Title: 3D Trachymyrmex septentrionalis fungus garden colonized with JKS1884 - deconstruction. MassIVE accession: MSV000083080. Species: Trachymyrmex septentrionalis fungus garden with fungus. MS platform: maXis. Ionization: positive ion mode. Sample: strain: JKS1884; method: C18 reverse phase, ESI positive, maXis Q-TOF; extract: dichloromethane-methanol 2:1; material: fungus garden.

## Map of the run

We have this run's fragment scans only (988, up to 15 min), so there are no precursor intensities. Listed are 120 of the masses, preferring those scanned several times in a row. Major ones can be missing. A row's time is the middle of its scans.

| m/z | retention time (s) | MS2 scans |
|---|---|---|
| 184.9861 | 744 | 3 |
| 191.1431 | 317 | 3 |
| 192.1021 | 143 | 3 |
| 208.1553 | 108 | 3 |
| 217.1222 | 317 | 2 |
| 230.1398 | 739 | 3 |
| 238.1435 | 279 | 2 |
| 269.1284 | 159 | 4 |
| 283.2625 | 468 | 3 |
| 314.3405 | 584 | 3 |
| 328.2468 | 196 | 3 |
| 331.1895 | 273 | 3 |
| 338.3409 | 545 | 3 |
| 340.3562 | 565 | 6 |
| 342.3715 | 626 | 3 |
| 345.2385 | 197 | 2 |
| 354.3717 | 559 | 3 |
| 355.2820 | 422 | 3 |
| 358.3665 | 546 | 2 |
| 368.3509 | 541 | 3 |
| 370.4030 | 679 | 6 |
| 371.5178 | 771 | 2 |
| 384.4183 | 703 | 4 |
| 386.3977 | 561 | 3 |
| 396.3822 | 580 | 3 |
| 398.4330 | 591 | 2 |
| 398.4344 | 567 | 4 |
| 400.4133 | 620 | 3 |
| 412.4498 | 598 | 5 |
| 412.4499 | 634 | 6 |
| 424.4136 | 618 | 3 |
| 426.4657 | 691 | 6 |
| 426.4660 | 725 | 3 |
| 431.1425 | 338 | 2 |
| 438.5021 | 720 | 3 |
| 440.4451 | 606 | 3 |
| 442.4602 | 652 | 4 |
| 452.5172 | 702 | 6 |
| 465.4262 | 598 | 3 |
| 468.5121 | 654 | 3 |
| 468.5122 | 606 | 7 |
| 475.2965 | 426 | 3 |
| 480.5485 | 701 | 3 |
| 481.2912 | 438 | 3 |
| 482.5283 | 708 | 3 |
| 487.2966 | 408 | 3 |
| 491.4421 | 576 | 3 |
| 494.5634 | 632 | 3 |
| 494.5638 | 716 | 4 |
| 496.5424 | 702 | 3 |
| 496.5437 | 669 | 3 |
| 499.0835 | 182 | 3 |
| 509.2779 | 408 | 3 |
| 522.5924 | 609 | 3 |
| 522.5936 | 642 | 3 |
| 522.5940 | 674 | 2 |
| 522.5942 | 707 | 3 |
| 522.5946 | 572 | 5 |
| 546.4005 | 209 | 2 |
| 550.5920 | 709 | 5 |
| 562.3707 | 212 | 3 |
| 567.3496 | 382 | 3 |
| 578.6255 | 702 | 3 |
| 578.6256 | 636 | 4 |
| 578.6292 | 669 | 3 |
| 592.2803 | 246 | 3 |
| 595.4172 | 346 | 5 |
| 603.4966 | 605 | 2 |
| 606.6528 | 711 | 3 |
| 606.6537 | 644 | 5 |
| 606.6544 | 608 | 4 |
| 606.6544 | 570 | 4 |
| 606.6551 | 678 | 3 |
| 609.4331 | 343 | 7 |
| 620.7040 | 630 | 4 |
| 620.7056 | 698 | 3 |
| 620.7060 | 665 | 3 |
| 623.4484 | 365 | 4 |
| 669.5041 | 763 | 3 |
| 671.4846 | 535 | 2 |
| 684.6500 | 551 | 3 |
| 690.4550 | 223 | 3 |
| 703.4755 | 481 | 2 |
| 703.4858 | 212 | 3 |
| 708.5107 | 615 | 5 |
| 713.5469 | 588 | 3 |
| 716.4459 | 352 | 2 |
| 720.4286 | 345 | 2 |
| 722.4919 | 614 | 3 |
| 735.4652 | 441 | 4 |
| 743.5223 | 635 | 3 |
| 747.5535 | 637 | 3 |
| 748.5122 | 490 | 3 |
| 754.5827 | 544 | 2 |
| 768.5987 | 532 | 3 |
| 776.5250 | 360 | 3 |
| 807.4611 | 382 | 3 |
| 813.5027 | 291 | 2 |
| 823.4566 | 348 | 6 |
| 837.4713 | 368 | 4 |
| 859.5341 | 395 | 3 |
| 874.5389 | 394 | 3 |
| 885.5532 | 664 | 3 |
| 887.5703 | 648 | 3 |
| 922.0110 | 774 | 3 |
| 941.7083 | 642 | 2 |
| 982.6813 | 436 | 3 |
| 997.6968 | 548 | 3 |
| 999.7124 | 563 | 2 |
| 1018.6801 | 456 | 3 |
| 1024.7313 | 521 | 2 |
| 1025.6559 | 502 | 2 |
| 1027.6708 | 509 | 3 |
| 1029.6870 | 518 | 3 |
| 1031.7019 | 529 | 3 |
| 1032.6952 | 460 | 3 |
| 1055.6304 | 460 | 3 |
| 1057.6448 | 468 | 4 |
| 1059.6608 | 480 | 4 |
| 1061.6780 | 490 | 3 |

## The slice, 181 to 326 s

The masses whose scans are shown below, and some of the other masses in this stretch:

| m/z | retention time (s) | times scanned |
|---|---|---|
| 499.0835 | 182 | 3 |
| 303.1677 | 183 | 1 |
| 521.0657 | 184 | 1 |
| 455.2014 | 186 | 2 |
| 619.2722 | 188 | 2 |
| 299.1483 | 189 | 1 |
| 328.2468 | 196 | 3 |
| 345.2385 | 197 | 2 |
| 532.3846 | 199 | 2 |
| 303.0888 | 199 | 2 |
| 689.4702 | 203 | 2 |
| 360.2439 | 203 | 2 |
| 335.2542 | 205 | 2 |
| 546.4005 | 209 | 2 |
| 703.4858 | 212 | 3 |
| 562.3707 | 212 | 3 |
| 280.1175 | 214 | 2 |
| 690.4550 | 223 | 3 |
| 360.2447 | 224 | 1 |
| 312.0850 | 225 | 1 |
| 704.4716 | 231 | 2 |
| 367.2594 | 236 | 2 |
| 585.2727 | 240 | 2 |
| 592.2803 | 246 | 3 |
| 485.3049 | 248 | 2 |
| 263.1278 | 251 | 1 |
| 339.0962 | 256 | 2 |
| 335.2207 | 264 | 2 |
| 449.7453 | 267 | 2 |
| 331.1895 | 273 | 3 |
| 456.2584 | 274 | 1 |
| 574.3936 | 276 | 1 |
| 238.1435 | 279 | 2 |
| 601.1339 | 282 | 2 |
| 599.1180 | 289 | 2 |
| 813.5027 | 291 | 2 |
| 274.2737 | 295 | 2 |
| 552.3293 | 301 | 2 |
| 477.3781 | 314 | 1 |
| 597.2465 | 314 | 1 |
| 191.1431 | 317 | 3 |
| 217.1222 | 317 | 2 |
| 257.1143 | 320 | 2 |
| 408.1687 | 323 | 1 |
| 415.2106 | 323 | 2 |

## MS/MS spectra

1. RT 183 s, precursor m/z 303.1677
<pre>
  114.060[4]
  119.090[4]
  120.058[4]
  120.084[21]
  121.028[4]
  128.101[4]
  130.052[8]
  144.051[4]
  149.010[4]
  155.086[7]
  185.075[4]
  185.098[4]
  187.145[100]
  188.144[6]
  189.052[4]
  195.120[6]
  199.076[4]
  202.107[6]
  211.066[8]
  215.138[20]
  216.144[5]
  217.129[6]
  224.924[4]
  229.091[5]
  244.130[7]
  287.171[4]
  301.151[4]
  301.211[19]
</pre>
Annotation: Best ion formula, uncertain: C15H24N2NaO3+.
Assigned peaks:
121.028: C7H5O2+ (loss of C8H19N2NaO)
155.086: C12H11+
188.144: C13H18N+ (loss of C2H6NNaO3)
189.052: C9H10NaO3+ (loss of C6H14N2)
215.138: C8H20N2NaO3+ (loss of C7H4)
244.130: C13H19NNaO2+ (loss of C2H5NO)

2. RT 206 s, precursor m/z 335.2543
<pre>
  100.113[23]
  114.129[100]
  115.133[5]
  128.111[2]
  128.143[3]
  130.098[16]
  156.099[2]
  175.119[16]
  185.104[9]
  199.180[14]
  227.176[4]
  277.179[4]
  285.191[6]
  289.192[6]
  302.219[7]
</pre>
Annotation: By mass alone: 114.129 C7H16N+, 100.113 C6H14N+.

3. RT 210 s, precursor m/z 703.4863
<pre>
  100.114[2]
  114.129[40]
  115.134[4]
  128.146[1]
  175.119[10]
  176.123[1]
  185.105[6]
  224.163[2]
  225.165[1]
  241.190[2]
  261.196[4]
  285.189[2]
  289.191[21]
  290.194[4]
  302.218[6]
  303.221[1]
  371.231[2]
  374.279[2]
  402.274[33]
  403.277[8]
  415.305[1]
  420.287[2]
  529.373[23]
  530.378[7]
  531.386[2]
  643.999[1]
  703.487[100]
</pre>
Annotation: Best ion formula, uncertain: C36H63N8O6+.
Assigned peaks:
114.129: C7H16N+
175.119: C6H15N4O2+
261.196: C16H25N2O+
285.189: C8H25N6O5+
289.191: C17H25N2O2+
302.218: C13H28N5O3+
420.287: C23H38N3O4+
703.487: C36H63N8O6+ (precursor)
Candidates for C36H62N8O6 [M+H]+, with the chance of each:
CCC(C)C(C(=O)NC(CCCN=C(N)N)C(=O)O)N(C)C(=O)C(CC(C)C)NC(=O)C(Cc1ccccc1)NC(=O)C(CC(C)C)N(C)C (17%)
none of these (83%)

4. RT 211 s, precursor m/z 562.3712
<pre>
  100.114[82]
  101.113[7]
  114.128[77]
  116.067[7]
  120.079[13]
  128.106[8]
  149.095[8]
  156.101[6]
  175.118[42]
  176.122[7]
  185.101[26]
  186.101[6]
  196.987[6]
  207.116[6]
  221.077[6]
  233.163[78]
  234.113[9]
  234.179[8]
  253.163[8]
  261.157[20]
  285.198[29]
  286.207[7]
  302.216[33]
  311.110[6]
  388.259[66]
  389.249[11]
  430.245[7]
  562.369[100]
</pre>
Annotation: By mass alone: 114.128 C7H16N+.

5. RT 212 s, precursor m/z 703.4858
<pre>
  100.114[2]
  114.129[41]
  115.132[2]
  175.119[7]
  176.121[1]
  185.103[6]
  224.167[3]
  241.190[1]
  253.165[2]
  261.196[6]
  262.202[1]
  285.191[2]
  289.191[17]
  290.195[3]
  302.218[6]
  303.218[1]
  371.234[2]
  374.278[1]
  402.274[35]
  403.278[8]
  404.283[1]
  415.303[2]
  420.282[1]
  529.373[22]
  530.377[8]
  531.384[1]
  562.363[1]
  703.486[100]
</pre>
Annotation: Best ion formula, uncertain: C36H63N8O6+.
Assigned peaks:
114.129: C7H16N+
175.119: C6H15N4O2+
185.103: C7H13N4O2+
261.196: C16H25N2O+
289.191: C17H25N2O2+
371.234: C22H31N2O3+
415.303: C19H39N6O4+
703.486: C36H63N8O6+ (precursor)
Candidates for C36H62N8O6 [M+H]+, with the chance of each:
CCC(C)C(C(=O)NC(CCCN=C(N)N)C(=O)O)N(C)C(=O)C(CC(C)C)NC(=O)C(Cc1ccccc1)NC(=O)C(CC(C)C)N(C)C (17%)
none of these (83%)

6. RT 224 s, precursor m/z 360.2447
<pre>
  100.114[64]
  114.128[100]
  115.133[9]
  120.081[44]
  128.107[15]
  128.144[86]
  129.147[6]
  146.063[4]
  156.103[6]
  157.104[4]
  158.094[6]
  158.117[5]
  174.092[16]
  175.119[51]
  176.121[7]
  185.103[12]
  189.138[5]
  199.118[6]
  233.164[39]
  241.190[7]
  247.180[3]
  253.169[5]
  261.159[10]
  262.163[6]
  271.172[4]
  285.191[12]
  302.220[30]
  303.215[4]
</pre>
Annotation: By mass alone: 128.144 C8H18N+, 120.081 C8H10N+, 114.128 C7H16N+. Often a marker: 120.081 (phenylalanine immonium); isomers are possible.

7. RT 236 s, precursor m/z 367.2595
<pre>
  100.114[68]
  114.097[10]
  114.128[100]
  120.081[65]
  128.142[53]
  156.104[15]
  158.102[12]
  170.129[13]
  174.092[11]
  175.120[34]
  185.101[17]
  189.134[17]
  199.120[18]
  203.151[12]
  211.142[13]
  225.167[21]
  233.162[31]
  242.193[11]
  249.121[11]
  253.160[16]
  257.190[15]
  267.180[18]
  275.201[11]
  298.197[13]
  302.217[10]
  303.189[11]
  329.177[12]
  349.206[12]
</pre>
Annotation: By mass alone: 120.081 C8H10N+, 114.128 C7H16N+. Often a marker: 120.081 (phenylalanine immonium); isomers are possible.

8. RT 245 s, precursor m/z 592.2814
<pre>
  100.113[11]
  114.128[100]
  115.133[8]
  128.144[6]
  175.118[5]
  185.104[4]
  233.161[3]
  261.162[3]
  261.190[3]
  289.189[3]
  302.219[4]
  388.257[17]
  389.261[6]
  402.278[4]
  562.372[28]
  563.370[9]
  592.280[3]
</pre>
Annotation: By mass alone: 128.144 C8H18N+, 114.128 C7H16N+, 100.113 C6H14N+.

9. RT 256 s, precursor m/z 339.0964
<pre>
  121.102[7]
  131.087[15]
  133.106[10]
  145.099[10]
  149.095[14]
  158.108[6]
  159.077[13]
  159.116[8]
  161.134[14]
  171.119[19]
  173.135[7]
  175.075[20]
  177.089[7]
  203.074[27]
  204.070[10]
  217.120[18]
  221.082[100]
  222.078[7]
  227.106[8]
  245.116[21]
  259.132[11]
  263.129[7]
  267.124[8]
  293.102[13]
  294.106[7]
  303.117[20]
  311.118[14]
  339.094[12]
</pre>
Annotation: Likely Heptelidic acid chlorohydrin, CC(C)C1CCC(O)(CCl)C2C(=O)OCC(C(=O)O)=CC12 or a close isomer (C15H21ClO5, [M+Na]+). Class: Prenol lipids.
Assigned peaks:
159.077: C9H12NaO+ (loss of C6H9ClO4)
159.116: C12H15+ (loss of C3H6ClNaO5)
175.075: C11H11O2+
177.089: C9H14NaO2+ (loss of C6H7ClO3)
217.120: C12H18NaO2+ (loss of C3H3ClO3)
221.082: C12H13O4+
245.116: C13H18NaO3+ (loss of C2H3ClO2)
259.132: C14H20NaO3+ (loss of CHClO2)
263.129: C15H19O4+
267.124: C14H19O5+ (loss of CH2ClNa)
339.094: C15H21ClNaO5+ (precursor)
Candidates for C15H21ClO5 [M+Na]+, with the chance of each:
Heptelidic acid chlorohydrin, CC(C)C1CCC(O)(CCl)C2C(=O)OCC(C(=O)O)=CC12 (48%)
none of these (52%)

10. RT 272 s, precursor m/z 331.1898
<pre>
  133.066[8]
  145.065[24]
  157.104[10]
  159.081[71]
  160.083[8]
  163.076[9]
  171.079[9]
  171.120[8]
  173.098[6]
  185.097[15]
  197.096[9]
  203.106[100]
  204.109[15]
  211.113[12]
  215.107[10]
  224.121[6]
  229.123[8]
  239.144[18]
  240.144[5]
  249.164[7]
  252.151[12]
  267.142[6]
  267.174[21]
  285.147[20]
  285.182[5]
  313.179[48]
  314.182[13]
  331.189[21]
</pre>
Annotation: Likely 15-Hydroxy-7-oxodehydroabietic acid, CC(C)(O)c1ccc2c(c1)C(=O)CC1C(C)(C(=O)O)CCCC21C or a close isomer (C20H26O4, [M+H]+).
Assigned peaks:
145.065: C10H9O+ (loss of C10H18O3)
159.081: C11H11O+ (loss of C9H16O3)
163.076: C10H11O2+ (loss of C10H16O2)
185.097: C13H13O+ (loss of C7H14O3)
197.096: C14H13O+ (loss of C6H14O3)
203.106: C13H15O2+ (loss of C7H12O2)
211.113: C15H15O+ (loss of C5H12O3)
215.107: C14H15O2+ (loss of C6H12O2)
229.123: C15H17O2+ (loss of C5H10O2)
239.144: C17H19O+ (loss of C3H8O3)
249.164: C19H21+
252.151: C18H20O+•
267.174: C19H23O+ (loss of CH2O2 + H2O)
285.147: C18H21O3+ (loss of C2H6O)
313.179: C20H25O3+ (loss of H2O)
331.189: C20H27O4+ (precursor)
Candidates for C20H26O4 [M+H]+, with the chance of each:
15-Hydroxy-7-oxodehydroabietic acid, CC(C)(O)c1ccc2c(c1)C(=O)CC1C(C)(C(=O)O)CCCC21C (46%)
CC(CO)c1ccc2c(c1)C(=O)CC1C(C)(C(=O)O)CCCC21C (in silico) (3%)
none of these (51%)

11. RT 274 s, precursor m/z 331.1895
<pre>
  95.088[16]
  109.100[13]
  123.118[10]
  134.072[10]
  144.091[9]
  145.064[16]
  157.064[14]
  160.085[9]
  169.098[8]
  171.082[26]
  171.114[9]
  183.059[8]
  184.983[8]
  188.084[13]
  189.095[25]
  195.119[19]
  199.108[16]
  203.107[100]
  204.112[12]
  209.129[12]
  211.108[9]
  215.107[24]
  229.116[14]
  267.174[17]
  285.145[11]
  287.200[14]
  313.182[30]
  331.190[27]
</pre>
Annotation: Ion C20H27O4+, likely [M+H]+ of C20H26O4; structure open.
Assigned peaks:
145.064: C10H9O+ (loss of C10H18O3)
157.064: C11H9O+ (loss of C9H18O3)
188.084: C12H12O2+•
203.107: C13H15O2+ (loss of C7H12O2)
215.107: C14H15O2+ (loss of C6H12O2)
267.174: C19H23O+ (loss of CH2O2 + H2O)
287.200: C19H27O2+ (loss of CO2)
313.182: C20H25O3+ (loss of H2O)
331.190: C20H27O4+ (precursor)

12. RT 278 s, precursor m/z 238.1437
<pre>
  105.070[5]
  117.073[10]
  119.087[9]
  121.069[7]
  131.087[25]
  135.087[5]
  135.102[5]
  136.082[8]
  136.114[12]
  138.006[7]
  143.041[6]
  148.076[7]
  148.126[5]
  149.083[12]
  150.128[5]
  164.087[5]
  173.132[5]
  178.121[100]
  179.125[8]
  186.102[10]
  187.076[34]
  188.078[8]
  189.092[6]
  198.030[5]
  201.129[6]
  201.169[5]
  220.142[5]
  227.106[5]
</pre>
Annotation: The ion is C13H20NO3+.

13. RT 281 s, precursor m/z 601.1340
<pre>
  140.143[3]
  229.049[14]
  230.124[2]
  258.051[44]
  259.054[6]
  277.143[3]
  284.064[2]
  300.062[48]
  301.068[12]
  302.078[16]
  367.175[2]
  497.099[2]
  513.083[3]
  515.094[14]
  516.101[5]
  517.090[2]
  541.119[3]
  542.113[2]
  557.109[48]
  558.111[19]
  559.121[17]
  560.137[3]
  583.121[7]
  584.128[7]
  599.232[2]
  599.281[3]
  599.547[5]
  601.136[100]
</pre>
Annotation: Candidate ion formulas, none certain: C25H30O15P+ 0.25.

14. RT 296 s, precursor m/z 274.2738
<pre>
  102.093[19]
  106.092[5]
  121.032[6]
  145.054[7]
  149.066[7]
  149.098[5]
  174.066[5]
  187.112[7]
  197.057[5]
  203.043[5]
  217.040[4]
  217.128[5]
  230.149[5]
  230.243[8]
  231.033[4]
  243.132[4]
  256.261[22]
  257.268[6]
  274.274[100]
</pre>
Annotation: Best ion formula, uncertain: C16H36NO2+.

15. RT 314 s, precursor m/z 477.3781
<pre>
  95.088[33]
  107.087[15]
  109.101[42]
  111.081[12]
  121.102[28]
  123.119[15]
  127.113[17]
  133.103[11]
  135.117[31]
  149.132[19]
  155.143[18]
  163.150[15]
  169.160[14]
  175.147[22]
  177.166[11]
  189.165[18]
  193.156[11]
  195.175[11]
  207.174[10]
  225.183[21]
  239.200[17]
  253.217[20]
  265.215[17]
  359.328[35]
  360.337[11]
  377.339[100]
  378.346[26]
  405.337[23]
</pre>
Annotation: Best ion formula, uncertain: C26H53O7+. This ion alone may not settle the call.

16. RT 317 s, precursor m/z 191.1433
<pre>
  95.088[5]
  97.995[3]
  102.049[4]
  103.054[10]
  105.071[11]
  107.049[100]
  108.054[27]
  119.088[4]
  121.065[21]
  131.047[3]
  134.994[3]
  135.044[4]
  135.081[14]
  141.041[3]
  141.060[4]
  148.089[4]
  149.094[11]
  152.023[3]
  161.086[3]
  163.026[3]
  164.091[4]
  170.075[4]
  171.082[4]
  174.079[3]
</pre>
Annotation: Best ion formula, uncertain: C13H19O+. The call may need more than this one scan.
Assigned peaks:
103.054: C8H7+ (loss of C5H12O)
105.071: C8H9+ (loss of C5H10O)
107.049: C7H7O+ (loss of C6H12)
121.065: C8H9O+ (loss of C5H10)
135.081: C9H11O+ (loss of C4H8)

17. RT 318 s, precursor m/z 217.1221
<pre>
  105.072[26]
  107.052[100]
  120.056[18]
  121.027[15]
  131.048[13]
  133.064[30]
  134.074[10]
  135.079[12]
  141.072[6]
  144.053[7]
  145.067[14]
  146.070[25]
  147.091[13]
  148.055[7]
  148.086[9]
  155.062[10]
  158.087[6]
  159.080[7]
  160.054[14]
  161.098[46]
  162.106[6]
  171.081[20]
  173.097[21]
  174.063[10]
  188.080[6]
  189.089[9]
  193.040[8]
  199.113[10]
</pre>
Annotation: Best ion formula, uncertain: C14H17O2+. Some main peaks are unassigned, so the spectrum may be mixed.

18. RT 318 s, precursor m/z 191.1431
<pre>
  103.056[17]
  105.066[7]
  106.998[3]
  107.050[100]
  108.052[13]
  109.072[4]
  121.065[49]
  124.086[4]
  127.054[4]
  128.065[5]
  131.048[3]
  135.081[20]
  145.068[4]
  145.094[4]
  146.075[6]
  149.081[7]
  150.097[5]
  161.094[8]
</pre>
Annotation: The ion is C13H19O+. A better scan would help confirm this.
Assigned peaks:
107.050: C7H7O+ (loss of C6H12)
121.065: C8H9O+ (loss of C5H10)
135.081: C9H11O+ (loss of C4H8)

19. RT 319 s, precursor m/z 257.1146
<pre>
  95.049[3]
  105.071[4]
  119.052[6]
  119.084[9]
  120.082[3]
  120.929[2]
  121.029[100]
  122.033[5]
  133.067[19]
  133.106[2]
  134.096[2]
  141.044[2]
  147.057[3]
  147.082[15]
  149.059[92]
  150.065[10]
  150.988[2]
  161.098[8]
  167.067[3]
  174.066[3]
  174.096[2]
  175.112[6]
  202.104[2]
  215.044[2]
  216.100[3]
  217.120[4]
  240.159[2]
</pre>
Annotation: Best ion formula, uncertain: C14H18NaO3+. May be an in-source fragment.
Assigned peaks:
121.029: C7H5O2+ (loss of C7H13NaO)
147.082: C10H11O+ (loss of C4H7NaO2)
149.059: C9H9O2+ (loss of C5H9NaO)
175.112: C12H15O+ (loss of C2H3NaO2)

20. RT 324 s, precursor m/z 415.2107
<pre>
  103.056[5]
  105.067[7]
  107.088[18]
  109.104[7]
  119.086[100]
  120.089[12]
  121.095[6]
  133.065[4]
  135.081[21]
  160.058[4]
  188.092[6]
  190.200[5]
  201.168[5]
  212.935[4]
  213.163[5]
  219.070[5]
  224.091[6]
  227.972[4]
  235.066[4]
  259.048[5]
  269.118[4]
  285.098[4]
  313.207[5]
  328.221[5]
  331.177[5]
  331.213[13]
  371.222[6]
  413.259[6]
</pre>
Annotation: Ion C24H31O6+, likely [M+H]+ of C24H30O6; structure open.
Assigned peaks:
119.086: C9H11+
133.065: C9H9O+
135.081: C9H11O+
213.163: C16H21+
269.118: C17H17O3+ (loss of C7H14O3)
371.222: C23H31O4+ (loss of CO2)
Candidates for C24H30O6 [M+H]+, with the chance of each:
Dimethyldibenzylidene sorbitol, Cc1ccc(C2OC3COC(c4ccc(C)c(C)c4)OC3C(C(O)CO)O2)cc1C (14%)
none of these (86%)

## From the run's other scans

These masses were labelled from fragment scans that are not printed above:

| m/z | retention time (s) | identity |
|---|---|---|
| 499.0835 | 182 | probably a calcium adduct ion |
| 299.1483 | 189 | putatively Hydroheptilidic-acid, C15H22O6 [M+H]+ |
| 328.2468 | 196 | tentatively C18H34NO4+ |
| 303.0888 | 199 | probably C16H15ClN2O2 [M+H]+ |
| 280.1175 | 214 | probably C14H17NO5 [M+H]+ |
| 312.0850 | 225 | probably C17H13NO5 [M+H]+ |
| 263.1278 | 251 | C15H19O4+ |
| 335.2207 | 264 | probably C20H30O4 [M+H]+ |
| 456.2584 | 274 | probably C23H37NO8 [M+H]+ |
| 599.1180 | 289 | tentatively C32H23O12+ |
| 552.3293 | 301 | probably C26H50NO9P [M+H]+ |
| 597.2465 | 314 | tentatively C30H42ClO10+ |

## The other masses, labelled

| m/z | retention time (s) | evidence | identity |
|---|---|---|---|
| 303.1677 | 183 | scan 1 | tentatively C15H24N2NaO3+ |
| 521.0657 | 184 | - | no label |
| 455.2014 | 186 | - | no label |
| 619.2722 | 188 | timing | probably [2M+Na]+ of the molecule that gives 299.1483 (putatively Hydroheptilidic-acid) |
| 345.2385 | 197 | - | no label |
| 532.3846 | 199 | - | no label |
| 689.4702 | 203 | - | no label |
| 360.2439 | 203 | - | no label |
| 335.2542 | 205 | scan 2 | no label |
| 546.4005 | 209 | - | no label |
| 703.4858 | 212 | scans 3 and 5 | tentatively C36H63N8O6+ |
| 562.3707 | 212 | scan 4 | no label |
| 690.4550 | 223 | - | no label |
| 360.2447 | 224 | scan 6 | no label |
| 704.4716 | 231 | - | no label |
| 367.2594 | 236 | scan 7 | no label |
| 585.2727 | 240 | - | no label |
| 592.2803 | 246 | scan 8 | no label |
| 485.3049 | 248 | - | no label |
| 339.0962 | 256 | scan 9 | likely Heptelidic acid chlorohydrin or an isomer, C15H21ClO5 [M+Na]+ |
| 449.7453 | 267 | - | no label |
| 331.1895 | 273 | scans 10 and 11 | likely 15-Hydroxy-7-oxodehydroabietic acid or an isomer, C20H26O4 [M+H]+ |
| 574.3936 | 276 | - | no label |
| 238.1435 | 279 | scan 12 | probably C13H20NO3+ |
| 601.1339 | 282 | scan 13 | no label |
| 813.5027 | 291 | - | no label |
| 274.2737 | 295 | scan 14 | tentatively C16H36NO2+ |
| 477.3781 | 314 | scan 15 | tentatively C26H53O7+ |
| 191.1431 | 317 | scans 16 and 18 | tentatively C13H19O+ |
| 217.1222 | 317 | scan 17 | tentatively C14H17O2+ (the spectrum may be mixed) |
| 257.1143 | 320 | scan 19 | tentatively C14H18NaO3+ |
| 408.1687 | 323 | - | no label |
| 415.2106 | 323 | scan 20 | probably C24H30O6 [M+H]+ |

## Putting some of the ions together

- At 189 s, 2 masses probably come from one molecule, putatively Hydroheptilidic-acid (C15H22O6): 299.1483 [M+H]+ and 619.2722 [2M+Na]+.